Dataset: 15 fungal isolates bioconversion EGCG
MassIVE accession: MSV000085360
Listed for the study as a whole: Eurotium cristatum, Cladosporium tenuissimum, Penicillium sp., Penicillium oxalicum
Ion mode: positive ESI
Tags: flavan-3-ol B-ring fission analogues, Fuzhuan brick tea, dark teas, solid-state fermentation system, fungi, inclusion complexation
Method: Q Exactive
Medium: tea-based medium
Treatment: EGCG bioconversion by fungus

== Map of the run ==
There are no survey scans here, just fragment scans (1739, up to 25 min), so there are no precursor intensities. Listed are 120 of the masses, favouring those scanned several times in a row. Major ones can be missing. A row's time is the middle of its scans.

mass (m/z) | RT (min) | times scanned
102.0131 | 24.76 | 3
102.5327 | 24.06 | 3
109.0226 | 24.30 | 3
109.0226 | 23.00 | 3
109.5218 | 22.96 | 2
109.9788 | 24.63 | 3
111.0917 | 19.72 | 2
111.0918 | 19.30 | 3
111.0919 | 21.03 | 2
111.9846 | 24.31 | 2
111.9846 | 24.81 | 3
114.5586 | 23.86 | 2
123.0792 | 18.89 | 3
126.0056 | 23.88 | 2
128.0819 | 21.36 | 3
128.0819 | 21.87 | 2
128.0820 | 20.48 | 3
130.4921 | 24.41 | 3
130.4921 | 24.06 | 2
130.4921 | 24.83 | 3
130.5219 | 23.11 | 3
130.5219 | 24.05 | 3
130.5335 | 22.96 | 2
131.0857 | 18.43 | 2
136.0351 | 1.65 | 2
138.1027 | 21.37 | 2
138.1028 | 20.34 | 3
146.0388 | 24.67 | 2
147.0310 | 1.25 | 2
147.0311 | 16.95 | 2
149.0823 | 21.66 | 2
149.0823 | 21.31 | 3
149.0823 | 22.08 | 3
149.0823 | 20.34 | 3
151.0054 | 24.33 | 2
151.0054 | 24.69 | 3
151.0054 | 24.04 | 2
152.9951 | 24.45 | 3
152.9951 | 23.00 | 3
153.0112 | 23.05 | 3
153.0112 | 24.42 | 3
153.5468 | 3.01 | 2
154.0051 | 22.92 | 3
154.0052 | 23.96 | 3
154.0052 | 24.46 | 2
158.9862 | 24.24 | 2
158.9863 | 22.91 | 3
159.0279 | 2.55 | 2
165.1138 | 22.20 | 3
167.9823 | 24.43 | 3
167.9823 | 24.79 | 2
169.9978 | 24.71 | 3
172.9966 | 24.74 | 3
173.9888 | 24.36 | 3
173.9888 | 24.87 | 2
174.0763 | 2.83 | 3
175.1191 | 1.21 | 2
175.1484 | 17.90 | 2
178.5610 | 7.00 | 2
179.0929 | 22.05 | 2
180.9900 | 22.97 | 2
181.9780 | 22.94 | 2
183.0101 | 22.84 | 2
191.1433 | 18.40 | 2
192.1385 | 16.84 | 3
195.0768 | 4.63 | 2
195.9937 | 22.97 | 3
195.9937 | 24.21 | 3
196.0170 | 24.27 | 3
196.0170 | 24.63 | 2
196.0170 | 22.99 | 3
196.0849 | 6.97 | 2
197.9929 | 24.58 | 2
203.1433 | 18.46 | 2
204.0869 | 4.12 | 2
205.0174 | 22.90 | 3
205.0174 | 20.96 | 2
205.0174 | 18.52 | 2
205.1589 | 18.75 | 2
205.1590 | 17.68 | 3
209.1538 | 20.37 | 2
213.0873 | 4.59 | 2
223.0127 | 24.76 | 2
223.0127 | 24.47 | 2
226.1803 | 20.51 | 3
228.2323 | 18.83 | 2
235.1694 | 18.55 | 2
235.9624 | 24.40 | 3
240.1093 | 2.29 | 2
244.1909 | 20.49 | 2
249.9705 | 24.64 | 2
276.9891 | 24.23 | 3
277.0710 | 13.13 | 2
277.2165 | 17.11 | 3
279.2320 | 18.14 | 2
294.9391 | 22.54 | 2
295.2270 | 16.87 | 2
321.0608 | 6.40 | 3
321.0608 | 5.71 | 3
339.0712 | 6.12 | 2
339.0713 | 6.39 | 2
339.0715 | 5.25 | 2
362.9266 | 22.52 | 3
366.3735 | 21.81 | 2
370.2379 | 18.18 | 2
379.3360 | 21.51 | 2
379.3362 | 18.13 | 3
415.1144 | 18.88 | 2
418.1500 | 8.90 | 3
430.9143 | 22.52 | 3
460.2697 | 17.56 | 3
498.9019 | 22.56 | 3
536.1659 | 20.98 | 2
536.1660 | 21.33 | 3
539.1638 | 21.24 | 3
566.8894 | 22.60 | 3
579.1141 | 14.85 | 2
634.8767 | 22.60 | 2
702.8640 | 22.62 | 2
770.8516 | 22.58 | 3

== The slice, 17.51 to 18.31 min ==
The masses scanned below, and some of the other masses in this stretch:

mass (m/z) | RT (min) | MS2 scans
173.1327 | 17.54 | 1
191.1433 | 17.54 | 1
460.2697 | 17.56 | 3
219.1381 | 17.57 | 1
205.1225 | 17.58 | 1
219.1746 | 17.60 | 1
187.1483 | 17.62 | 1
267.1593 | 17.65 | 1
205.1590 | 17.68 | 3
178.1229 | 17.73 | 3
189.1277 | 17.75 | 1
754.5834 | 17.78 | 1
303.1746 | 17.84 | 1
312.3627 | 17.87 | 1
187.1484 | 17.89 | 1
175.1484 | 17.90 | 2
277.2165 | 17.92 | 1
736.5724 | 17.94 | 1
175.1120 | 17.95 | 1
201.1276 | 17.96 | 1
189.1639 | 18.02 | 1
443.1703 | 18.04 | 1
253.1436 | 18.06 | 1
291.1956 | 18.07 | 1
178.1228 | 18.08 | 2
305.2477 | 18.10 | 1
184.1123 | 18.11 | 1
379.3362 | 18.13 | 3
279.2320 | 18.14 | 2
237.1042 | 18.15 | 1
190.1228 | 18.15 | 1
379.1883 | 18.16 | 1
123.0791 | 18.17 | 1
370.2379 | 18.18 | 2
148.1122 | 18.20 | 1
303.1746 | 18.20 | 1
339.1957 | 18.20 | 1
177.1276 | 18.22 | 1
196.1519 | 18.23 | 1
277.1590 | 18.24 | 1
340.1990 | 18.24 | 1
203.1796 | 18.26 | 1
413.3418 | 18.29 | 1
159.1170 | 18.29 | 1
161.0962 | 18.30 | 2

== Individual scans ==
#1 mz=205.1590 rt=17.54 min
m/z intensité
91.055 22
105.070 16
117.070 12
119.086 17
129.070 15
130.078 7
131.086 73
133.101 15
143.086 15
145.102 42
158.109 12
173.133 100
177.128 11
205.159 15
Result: The ion is C14H21O+.
Fragment ions:
  205.159 precursor
  177.128 C12H17O+ loss of C2H4
  173.133 C13H17+ loss of CH4O
  158.109 C12H14+•
  145.102 C11H13+ loss of C3H8O
  143.086 C11H11+
  133.101 C10H13+ loss of C4H8O
  131.086 C10H11+ loss of C4H10O
  119.086 C9H11+ loss of C5H10O
  117.070 C9H9+ loss of C5H12O
  105.070 C8H9+
  91.055 C7H7+

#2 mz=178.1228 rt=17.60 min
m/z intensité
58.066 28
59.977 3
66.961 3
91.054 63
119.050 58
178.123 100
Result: The ion is C11H16NO+.
Fragment ions:
  178.123 precursor
  119.050 C8H7O+ loss of C3H9N
  91.054 C7H7+ loss of C4H9NO
  58.066 C3H8N+
Structure candidates for C11H16NO [M]+, most likely first:
  (3-formylphenyl)methyl-trimethylazanium, C[N+](C)(C)Cc1cccc(C=O)c1: 0.26
  (2-formylphenyl)methyl-trimethylazanium, C[N+](C)(C)Cc1ccccc1C=O: 0.26
  trimethyl(phenacyl)azanium, C[N+](C)(C)CC(=O)c1ccccc1: 0.16
  (4-formylphenyl)methyl-trimethylazanium, C[N+](C)(C)Cc1ccc(C=O)cc1: 0.04
  something else: 0.28

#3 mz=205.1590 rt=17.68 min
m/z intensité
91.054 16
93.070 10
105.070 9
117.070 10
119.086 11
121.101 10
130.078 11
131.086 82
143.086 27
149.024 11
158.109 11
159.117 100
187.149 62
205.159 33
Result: The ion is C14H21O+.
Fragment ions:
  205.159 precursor
  187.149 C14H19+ loss of H2O
  159.117 C12H15+ loss of C2H6O
  158.109 C12H14+•
  143.086 C11H11+
  131.086 C10H11+ loss of C4H10O
  130.078 C10H10+•
  121.101 C9H13+ loss of C5H8O
  119.086 C9H11+ loss of C5H10O
  117.070 C9H9+ loss of C5H12O
  105.070 C8H9+
  93.070 C7H9+
  91.054 C7H7+

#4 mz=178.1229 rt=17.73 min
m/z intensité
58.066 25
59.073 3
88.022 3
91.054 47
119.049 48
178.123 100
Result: The ion is C11H16NO+.
Fragment ions:
  178.123 precursor
  119.049 C8H7O+ loss of C3H9N
  91.054 C7H7+ loss of C4H9NO
  58.066 C3H8N+
Structure candidates for C11H16NO [M]+, most likely first:
  (3-formylphenyl)methyl-trimethylazanium, C[N+](C)(C)Cc1cccc(C=O)c1: 0.26
  (2-formylphenyl)methyl-trimethylazanium, C[N+](C)(C)Cc1ccccc1C=O: 0.26
  trimethyl(phenacyl)azanium, C[N+](C)(C)CC(=O)c1ccccc1: 0.16
  (4-formylphenyl)methyl-trimethylazanium, C[N+](C)(C)Cc1ccc(C=O)cc1: 0.04
  something else: 0.28

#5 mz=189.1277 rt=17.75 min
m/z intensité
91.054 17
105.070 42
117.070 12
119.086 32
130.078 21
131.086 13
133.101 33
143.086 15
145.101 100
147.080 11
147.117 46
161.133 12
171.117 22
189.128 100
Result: The ion is C13H17O+.
Fragment ions:
  189.128 precursor
  171.117 C13H15+ loss of H2O
  161.133 C12H17+ loss of CO
  147.117 C11H15+ loss of C2H2O
  147.080 C10H11O+ loss of C3H6
  145.101 C11H13+ loss of C2H4O
  143.086 C11H11+ loss of C2H6O
  133.101 C10H13+ loss of C3H4O
  131.086 C10H11+ loss of C3H6O
  130.078 C10H10+•
  119.086 C9H11+ loss of C4H6O
  117.070 C9H9+ loss of C4H8O
  105.070 C8H9+ loss of C5H8O
  91.054 C7H7+ loss of C6H10O

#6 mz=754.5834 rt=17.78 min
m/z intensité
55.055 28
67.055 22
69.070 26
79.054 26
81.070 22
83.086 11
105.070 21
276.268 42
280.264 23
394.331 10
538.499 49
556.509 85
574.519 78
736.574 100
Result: Lipid HexCer 37:3;O3 (C43H79NO9, [M+H]+); chains and positions are not fixed.
Fragment ions:
  736.574 C43H78NO8+ loss of H2O
  556.509 C37H66NO2+
  280.264 C18H34NO+
  105.070 C8H9+
  83.086 C6H11+
  81.070 C6H9+
  79.054 C6H7+
  69.070 C5H9+
  67.055 C5H7+
  55.055 C4H7+

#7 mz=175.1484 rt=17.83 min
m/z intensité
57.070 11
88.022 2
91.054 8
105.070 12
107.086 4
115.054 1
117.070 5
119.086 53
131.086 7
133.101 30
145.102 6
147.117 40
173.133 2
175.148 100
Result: The ion is C13H19+.
Fragment ions:
  175.148 precursor
  147.117 C11H15+ loss of C2H4
  145.102 C11H13+ loss of C2H6
  133.101 C10H13+ loss of C3H6
  131.086 C10H11+ loss of C3H8
  119.086 C9H11+ loss of C4H8
  117.070 C9H9+ loss of C4H10
  107.086 C8H11+ loss of C5H8
  105.070 C8H9+ loss of C5H10
  91.054 C7H7+ loss of C6H12
  57.070 C4H9+

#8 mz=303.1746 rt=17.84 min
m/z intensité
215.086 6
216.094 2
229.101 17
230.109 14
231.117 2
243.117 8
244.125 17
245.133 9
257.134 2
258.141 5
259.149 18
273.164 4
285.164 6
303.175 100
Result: The ion is C22H23O+.
Fragment ions:
  303.175 precursor
  285.164 C22H21+ loss of H2O
  273.164 C21H21+ loss of CH2O
  259.149 C20H19+ loss of C2H4O
  258.141 C20H18+•
  257.134 C20H17+ loss of C2H6O
  245.133 C19H17+ loss of C3H6O
  244.125 C19H16+•
  243.117 C19H15+ loss of C3H8O
  231.117 C18H15+ loss of C4H8O
  230.109 C18H14+•
  229.101 C18H13+ loss of C4H10O
  216.094 C17H12+•
  215.086 C17H11+ loss of C5H12O

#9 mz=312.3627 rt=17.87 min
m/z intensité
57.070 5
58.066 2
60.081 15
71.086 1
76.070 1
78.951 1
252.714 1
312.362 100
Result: The ion is C21H46N+.
Fragment ions:
  312.362 precursor
  71.086 C5H11+
  60.081 C3H10N+
  58.066 C3H8N+
  57.070 C4H9+

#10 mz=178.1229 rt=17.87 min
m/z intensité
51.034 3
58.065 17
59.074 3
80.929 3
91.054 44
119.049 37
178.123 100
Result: The ion is C11H16NO+.
Fragment ions:
  178.123 precursor
  119.049 C8H7O+ loss of C3H9N
  91.054 C7H7+ loss of C4H9NO
  58.065 C3H8N+
Structure candidates for C11H16NO [M]+, most likely first:
  (3-formylphenyl)methyl-trimethylazanium, C[N+](C)(C)Cc1cccc(C=O)c1: 0.26
  (2-formylphenyl)methyl-trimethylazanium, C[N+](C)(C)Cc1ccccc1C=O: 0.26
  trimethyl(phenacyl)azanium, C[N+](C)(C)CC(=O)c1ccccc1: 0.16
  (4-formylphenyl)methyl-trimethylazanium, C[N+](C)(C)Cc1ccc(C=O)cc1: 0.04
  something else: 0.28

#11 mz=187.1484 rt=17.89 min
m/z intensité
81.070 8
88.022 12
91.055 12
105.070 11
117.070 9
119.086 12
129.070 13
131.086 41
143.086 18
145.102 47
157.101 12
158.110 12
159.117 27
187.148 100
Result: The ion is C14H19+.
Fragment ions:
  187.148 precursor
  159.117 C12H15+ loss of C2H4
  158.110 C12H14+•
  157.101 C12H13+ loss of C2H6
  145.102 C11H13+ loss of C3H6
  143.086 C11H11+ loss of C3H8
  131.086 C10H11+ loss of C4H8
  129.070 C10H9+ loss of C4H10
  119.086 C9H11+ loss of C5H8
  117.070 C9H9+ loss of C5H10
  105.070 C8H9+ loss of C6H10
  91.055 C7H7+ loss of C7H12
  81.070 C6H9+

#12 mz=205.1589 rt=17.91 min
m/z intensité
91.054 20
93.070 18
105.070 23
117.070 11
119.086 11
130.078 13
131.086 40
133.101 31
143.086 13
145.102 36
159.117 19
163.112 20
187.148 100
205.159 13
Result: The ion is C14H21O+.
Fragment ions:
  205.159 precursor
  187.148 C14H19+ loss of H2O
  163.112 C11H15O+ loss of C3H6
  159.117 C12H15+ loss of C2H6O
  145.102 C11H13+ loss of C3H8O
  143.086 C11H11+
  133.101 C10H13+ loss of C4H8O
  131.086 C10H11+ loss of C4H10O
  130.078 C10H10+•
  119.086 C9H11+ loss of C5H10O
  117.070 C9H9+ loss of C5H12O
  105.070 C8H9+
  93.070 C7H9+
  91.054 C7H7+
Structure candidates for C14H22O2 [M+H-H2O]+, most likely first:
  1-[3-(2-hydroxy-2-methylpropyl)phenyl]-2-methylpropan-2-ol, CC(C)(O)Cc1cccc(CC(C)(C)O)c1: 0.06
  1-[4-(2-hydroxy-2-methylpropyl)phenyl]-2-methylpropan-2-ol, CC(C)(O)Cc1ccc(CC(C)(C)O)cc1: 0.04
  1-[4-(1-hydroxy-2-methylpropyl)phenyl]-2-methylpropan-1-ol, CC(C)C(O)c1ccc(C(O)C(C)C)cc1: 0.03
  something else: 0.87

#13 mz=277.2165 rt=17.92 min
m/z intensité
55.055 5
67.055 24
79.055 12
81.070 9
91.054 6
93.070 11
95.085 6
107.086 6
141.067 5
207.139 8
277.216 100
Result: The ion is C18H29O2+.
Fragment ions:
  277.216 precursor
  207.139 C13H19O2+ loss of C5H10
  107.086 C8H11+
  95.085 C7H11+
  93.070 C7H9+
  91.054 C7H7+
  81.070 C6H9+
  79.055 C6H7+
  67.055 C5H7+
  55.055 C4H7+

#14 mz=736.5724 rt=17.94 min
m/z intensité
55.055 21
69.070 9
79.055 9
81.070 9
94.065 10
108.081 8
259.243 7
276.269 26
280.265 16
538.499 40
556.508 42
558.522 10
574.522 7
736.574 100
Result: Probably HexCer 37:4;O2, C43H77NO8, as [M+H]+.
Fragment ions:
  736.574 precursor
  574.522 C37H68NO3+
  538.499 C37H64NO+
  280.265 C18H34NO+
  276.269 C19H34N+
  259.243 C19H31+
  108.081 C7H10N+
  94.065 C6H8N+
  81.070 C6H9+
  79.055 C6H7+
  69.070 C5H9+
  55.055 C4H7+

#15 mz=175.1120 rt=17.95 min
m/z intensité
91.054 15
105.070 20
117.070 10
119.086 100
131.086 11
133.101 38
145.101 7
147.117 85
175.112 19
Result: The ion is C12H15O+.
Fragment ions:
  175.112 precursor
  147.117 C11H15+ loss of CO
  145.101 C11H13+ loss of CH2O
  133.101 C10H13+ loss of C2H2O
  131.086 C10H11+ loss of C2H4O
  119.086 C9H11+ loss of C3H4O
  117.070 C9H9+ loss of C3H6O
  105.070 C8H9+ loss of C4H6O
  91.054 C7H7+ loss of C5H8O

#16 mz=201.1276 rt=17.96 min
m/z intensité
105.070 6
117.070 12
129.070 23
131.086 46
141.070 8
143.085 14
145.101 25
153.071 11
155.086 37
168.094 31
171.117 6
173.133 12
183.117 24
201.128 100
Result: The ion is C14H17O+.
Fragment ions:
  201.128 precursor
  183.117 C14H15+ loss of H2O
  173.133 C13H17+ loss of CO
  171.117 C13H15+ loss of CH2O
  168.094 C13H12+•
  155.086 C12H11+ loss of C2H6O
  153.071 C12H9+
  145.101 C11H13+ loss of C3H4O
  143.085 C11H11+ loss of C3H6O
  141.070 C11H9+ loss of C3H8O
  131.086 C10H11+ loss of C4H6O
  129.070 C10H9+ loss of C4H8O
  117.070 C9H9+ loss of C5H8O
  105.070 C8H9+ loss of C6H8O

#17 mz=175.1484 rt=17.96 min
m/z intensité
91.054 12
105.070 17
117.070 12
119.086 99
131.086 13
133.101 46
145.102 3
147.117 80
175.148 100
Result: The ion is C13H19+.
Fragment ions:
  175.148 precursor
  147.117 C11H15+ loss of C2H4
  133.101 C10H13+ loss of C3H6
  131.086 C10H11+ loss of C3H8
  119.086 C9H11+ loss of C4H8
  117.070 C9H9+ loss of C4H10
  105.070 C8H9+ loss of C5H10
  91.054 C7H7+ loss of C6H12

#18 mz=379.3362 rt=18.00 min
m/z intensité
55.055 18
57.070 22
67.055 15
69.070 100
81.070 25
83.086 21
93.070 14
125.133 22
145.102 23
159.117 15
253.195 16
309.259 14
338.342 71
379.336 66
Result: The ion is C28H43+.
Fragment ions:
  379.336 precursor
  309.259 C23H33+ loss of C5H10
  253.195 C19H25+
  159.117 C12H15+
  145.102 C11H13+
  125.133 C9H17+
  93.070 C7H9+
  83.086 C6H11+
  81.070 C6H9+
  69.070 C5H9+
  67.055 C5H7+
  57.070 C4H9+
  55.055 C4H7+

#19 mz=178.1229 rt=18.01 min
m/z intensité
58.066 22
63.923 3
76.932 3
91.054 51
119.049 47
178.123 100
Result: Likely formula C11H15NO ([M+H]+, ion C11H16NO+).
Fragment ions:
  178.123 precursor
  119.049 C8H7O+ loss of C3H9N
  91.054 C7H7+ loss of C4H9NO
  58.066 C3H8N+

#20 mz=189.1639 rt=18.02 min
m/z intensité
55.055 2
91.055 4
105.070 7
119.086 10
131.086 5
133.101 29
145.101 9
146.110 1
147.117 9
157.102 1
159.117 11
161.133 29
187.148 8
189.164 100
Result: The ion is C14H21+.
Fragment ions:
  189.164 precursor
  161.133 C12H17+ loss of C2H4
  159.117 C12H15+ loss of C2H6
  147.117 C11H15+ loss of C3H6
  145.101 C11H13+ loss of C3H8
  133.101 C10H13+ loss of C4H8
  131.086 C10H11+ loss of C4H10
  119.086 C9H11+ loss of C5H10
  105.070 C8H9+ loss of C6H12
  91.055 C7H7+ loss of C7H14
  55.055 C4H7+

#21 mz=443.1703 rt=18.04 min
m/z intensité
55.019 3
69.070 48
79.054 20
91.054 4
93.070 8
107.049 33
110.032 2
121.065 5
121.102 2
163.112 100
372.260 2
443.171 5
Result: C24H27O8+ fits the precursor's mass; [M+H]+ of C24H26O8. Structure not assigned.
Fragment ions:
  443.171 precursor
  163.112 C11H15O+
  121.065 C8H9O+
  107.049 C7H7O+
  93.070 C7H9+
  91.054 C7H7+
  79.054 C6H7+
  69.070 C5H9+

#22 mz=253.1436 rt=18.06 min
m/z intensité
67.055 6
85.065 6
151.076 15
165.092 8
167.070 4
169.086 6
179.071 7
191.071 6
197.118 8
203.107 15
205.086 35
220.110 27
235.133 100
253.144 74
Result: Likely formula C14H20O4 ([M+H]+, ion C14H21O4+).
Fragment ions:
  253.144 precursor
  235.133 C14H19O3+ loss of H2O
  220.110 C13H16O3+•
  205.086 C12H13O3+
  203.107 C13H15O2+
  197.118 C11H17O3+ loss of C3H4O
  191.071 C11H11O3+
  179.071 C10H11O3+ loss of C4H10O
  169.086 C9H13O3+ loss of C5H8O
  165.092 C10H13O2+ loss of C4H8O2
  151.076 C9H11O2+
  85.065 C5H9O+
  67.055 C5H7+
Structure candidates for C14H20O4 [M+H]+, most likely first:
  CCC(C)C(=O)c1c(O)c(C)c(O)c(C)c1OC: 0.10
  CCC(C)C(=O)c1c(O)c(C)c(OC)c(C)c1O: 0.08
  CCC(C)C(=O)c1c(OC)cc(OC)c(C)c1O (in silico): 0.03
  something else: 0.79

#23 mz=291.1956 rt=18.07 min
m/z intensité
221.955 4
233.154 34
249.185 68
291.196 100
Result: Likely formula C18H26O3 ([M+H]+, ion C18H27O3+).
Fragment ions:
  291.196 precursor
  249.185 C16H25O2+ loss of C2H2O
  233.154 C15H21O2+ loss of C3H6O

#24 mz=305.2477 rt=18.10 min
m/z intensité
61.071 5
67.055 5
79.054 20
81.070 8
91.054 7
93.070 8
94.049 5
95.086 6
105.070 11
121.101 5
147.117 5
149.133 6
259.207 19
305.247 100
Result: The ion is C20H33O2+.
Fragment ions:
  305.247 precursor
  259.207 C18H27O+ loss of C2H6O
  149.133 C11H17+
  147.117 C11H15+
  121.101 C9H13+
  105.070 C8H9+
  95.086 C7H11+
  93.070 C7H9+
  91.054 C7H7+
  81.070 C6H9+
  79.054 C6H7+
  67.055 C5H7+

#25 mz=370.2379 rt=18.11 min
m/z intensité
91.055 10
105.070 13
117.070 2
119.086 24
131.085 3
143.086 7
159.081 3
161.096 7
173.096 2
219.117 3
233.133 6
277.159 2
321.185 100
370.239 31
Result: The ion is C23H32NO3+.
Fragment ions:
  370.239 precursor
  321.185 C22H25O2+
  161.096 C11H13O+
  143.086 C11H11+
  119.086 C9H11+
  105.070 C8H9+
  91.055 C7H7+

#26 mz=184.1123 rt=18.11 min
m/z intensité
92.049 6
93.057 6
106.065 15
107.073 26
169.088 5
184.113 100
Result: [M+H]+ of C13H13N; a weak lead is 4-methyl-N-phenylaniline, Cc1ccc(Nc2ccccc2)cc1 or something close to it.
Fragment ions:
  184.113 precursor
  169.088 C12H11N+•
  107.073 C7H9N+•
  106.065 C7H8N+ loss of C6H6
  93.057 C6H7N+•
  92.049 C6H6N+ loss of C7H8

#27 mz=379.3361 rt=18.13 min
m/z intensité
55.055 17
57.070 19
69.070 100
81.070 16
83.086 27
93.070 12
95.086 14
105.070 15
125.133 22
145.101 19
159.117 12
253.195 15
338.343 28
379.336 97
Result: The ion is C28H43+. Class: Steroids and steroid derivatives.
Fragment ions:
  379.336 precursor
  253.195 C19H25+
  159.117 C12H15+
  145.101 C11H13+
  125.133 C9H17+
  105.070 C8H9+
  95.086 C7H11+
  93.070 C7H9+
  83.086 C6H11+
  81.070 C6H9+
  69.070 C5H9+
  57.070 C4H9+
  55.055 C4H7+

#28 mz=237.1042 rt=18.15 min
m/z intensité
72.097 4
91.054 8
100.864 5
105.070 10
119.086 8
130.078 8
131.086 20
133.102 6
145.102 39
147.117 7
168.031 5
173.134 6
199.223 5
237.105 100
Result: Small ions: 147.117 C11H15+, 145.102 C11H13+, 133.102 C10H13+, 131.086 C10H11+, 119.086 C9H11+, 105.070 C8H9+, 91.054 C7H7+. Commonly read as 91.054 (benzyl or tropylium), though other structures fit. Ranked ion formulas (unconfirmed): C13H18O2P+ 0.23; C15H18K+ 0.09.

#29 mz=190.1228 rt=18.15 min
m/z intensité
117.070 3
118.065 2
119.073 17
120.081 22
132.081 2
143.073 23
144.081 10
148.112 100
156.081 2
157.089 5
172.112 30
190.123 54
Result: Likely formula C12H15NO ([M+H]+, ion C12H16NO+).
Fragment ions:
  190.123 precursor
  172.112 C12H14N+ loss of H2O
  148.112 C10H14N+ loss of C2H2O
  144.081 C10H10N+ loss of C2H6O
  143.073 C10H9N+•
  120.081 C8H10N+ loss of C4H6O
  119.073 C8H9N+•

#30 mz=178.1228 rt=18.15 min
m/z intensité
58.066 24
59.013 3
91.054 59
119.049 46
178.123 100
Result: Likely formula C11H15NO ([M+H]+, ion C11H16NO+).
Fragment ions:
  178.123 precursor
  119.049 C8H7O+ loss of C3H9N
  91.054 C7H7+ loss of C4H9NO
  58.066 C3H8N+

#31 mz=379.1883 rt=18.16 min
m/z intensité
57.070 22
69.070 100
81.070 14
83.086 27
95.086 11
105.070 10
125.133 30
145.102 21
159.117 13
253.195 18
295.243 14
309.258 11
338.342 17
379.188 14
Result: Small ions: 159.117 C12H15+, 145.102 C11H13+, 125.133 C9H17+, 105.070 C8H9+, 95.086 C7H11+, 83.086 C6H11+, 81.070 C6H9+, 69.070 C5H9+, 57.070 C4H9+. Ranked ion formulas (unconfirmed): C17H32O7P+ 0.23.

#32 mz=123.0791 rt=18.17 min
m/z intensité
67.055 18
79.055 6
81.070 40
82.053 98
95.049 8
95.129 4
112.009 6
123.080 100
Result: Small ions: 95.049 C6H7O+, 81.070 C6H9+, 79.055 C6H7+, 67.055 C5H7+.

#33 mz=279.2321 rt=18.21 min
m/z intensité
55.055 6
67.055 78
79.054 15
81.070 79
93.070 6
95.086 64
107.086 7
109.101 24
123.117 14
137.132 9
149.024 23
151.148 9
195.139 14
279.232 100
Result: The ion is C18H31O2+.
Fragment ions:
  279.232 precursor
  195.139 C12H19O2+ loss of C6H12
  151.148 C11H19+
  137.132 C10H17+
  123.117 C9H15+
  109.101 C8H13+
  107.086 C8H11+
  95.086 C7H11+
  93.070 C7H9+
  81.070 C6H9+
  79.054 C6H7+
  67.055 C5H7+
  55.055 C4H7+

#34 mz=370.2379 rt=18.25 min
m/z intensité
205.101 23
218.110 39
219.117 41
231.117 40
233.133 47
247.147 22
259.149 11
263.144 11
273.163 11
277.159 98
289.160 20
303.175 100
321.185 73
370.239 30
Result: Likely formula C23H28O3 ([M+NH4]+, ion C23H32NO3+).
Fragment ions:
  370.239 precursor
  321.185 C22H25O2+
  303.175 C22H23O+
  289.160 C21H21O+
  277.159 C20H21O+
  259.149 C20H19+

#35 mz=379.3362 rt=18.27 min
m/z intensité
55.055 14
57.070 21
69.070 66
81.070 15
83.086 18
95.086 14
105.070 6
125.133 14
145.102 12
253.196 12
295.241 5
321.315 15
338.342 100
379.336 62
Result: The ion is C28H43+.
Fragment ions:
  379.336 precursor
  253.196 C19H25+
  145.102 C11H13+
  125.133 C9H17+
  105.070 C8H9+
  95.086 C7H11+
  83.086 C6H11+
  81.070 C6H9+
  69.070 C5H9+
  57.070 C4H9+
  55.055 C4H7+

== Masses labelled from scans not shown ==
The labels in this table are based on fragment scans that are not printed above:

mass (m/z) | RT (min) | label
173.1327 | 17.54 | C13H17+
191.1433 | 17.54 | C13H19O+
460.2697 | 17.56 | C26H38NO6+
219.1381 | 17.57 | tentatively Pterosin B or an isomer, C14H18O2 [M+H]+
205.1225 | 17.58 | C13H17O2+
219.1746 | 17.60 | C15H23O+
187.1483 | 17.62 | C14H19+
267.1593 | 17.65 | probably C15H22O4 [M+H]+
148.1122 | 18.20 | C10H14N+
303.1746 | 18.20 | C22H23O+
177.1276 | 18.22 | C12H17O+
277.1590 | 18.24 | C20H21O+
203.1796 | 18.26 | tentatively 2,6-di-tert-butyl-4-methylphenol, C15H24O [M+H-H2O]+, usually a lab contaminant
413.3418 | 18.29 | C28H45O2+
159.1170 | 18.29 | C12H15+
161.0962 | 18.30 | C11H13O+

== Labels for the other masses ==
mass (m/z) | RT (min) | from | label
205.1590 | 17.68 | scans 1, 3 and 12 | C14H21O+
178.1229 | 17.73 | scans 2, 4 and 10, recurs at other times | C11H16NO+ (perhaps background, or a peak's tail)
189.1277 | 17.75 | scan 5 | C13H17O+
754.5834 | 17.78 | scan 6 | HexCer 37:3;O3, C43H79NO9 [M+H]+
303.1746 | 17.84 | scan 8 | C22H23O+
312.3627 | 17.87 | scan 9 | C21H46N+
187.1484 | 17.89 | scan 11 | C14H19+
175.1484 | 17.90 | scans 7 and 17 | C13H19+
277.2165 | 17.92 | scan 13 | C18H29O2+
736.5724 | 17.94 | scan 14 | likely HexCer 37:4;O2, C43H77NO8 [M+H]+
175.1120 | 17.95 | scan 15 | C12H15O+
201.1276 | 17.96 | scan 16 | C14H17O+
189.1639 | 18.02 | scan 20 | C14H21+
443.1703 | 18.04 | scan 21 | probably C24H26O8 [M+H]+
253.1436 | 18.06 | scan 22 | probably C14H20O4 [M+H]+
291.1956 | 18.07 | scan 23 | probably C18H26O3 [M+H]+
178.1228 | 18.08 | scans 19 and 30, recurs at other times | probably C11H15NO [M+H]+ (perhaps background, or a peak's tail)
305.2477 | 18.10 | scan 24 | C20H33O2+
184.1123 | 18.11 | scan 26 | tentatively 4-methyl-N-phenylaniline or an isomer, C13H13N [M+H]+, usually a lab contaminant
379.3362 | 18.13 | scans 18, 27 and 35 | C28H43+
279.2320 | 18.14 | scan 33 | C18H31O2+
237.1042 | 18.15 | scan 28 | not assigned
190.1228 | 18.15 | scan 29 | probably C12H15NO [M+H]+
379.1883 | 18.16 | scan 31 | not assigned
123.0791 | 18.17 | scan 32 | not assigned
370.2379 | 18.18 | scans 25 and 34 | probably C23H28O3 [M+NH4]+
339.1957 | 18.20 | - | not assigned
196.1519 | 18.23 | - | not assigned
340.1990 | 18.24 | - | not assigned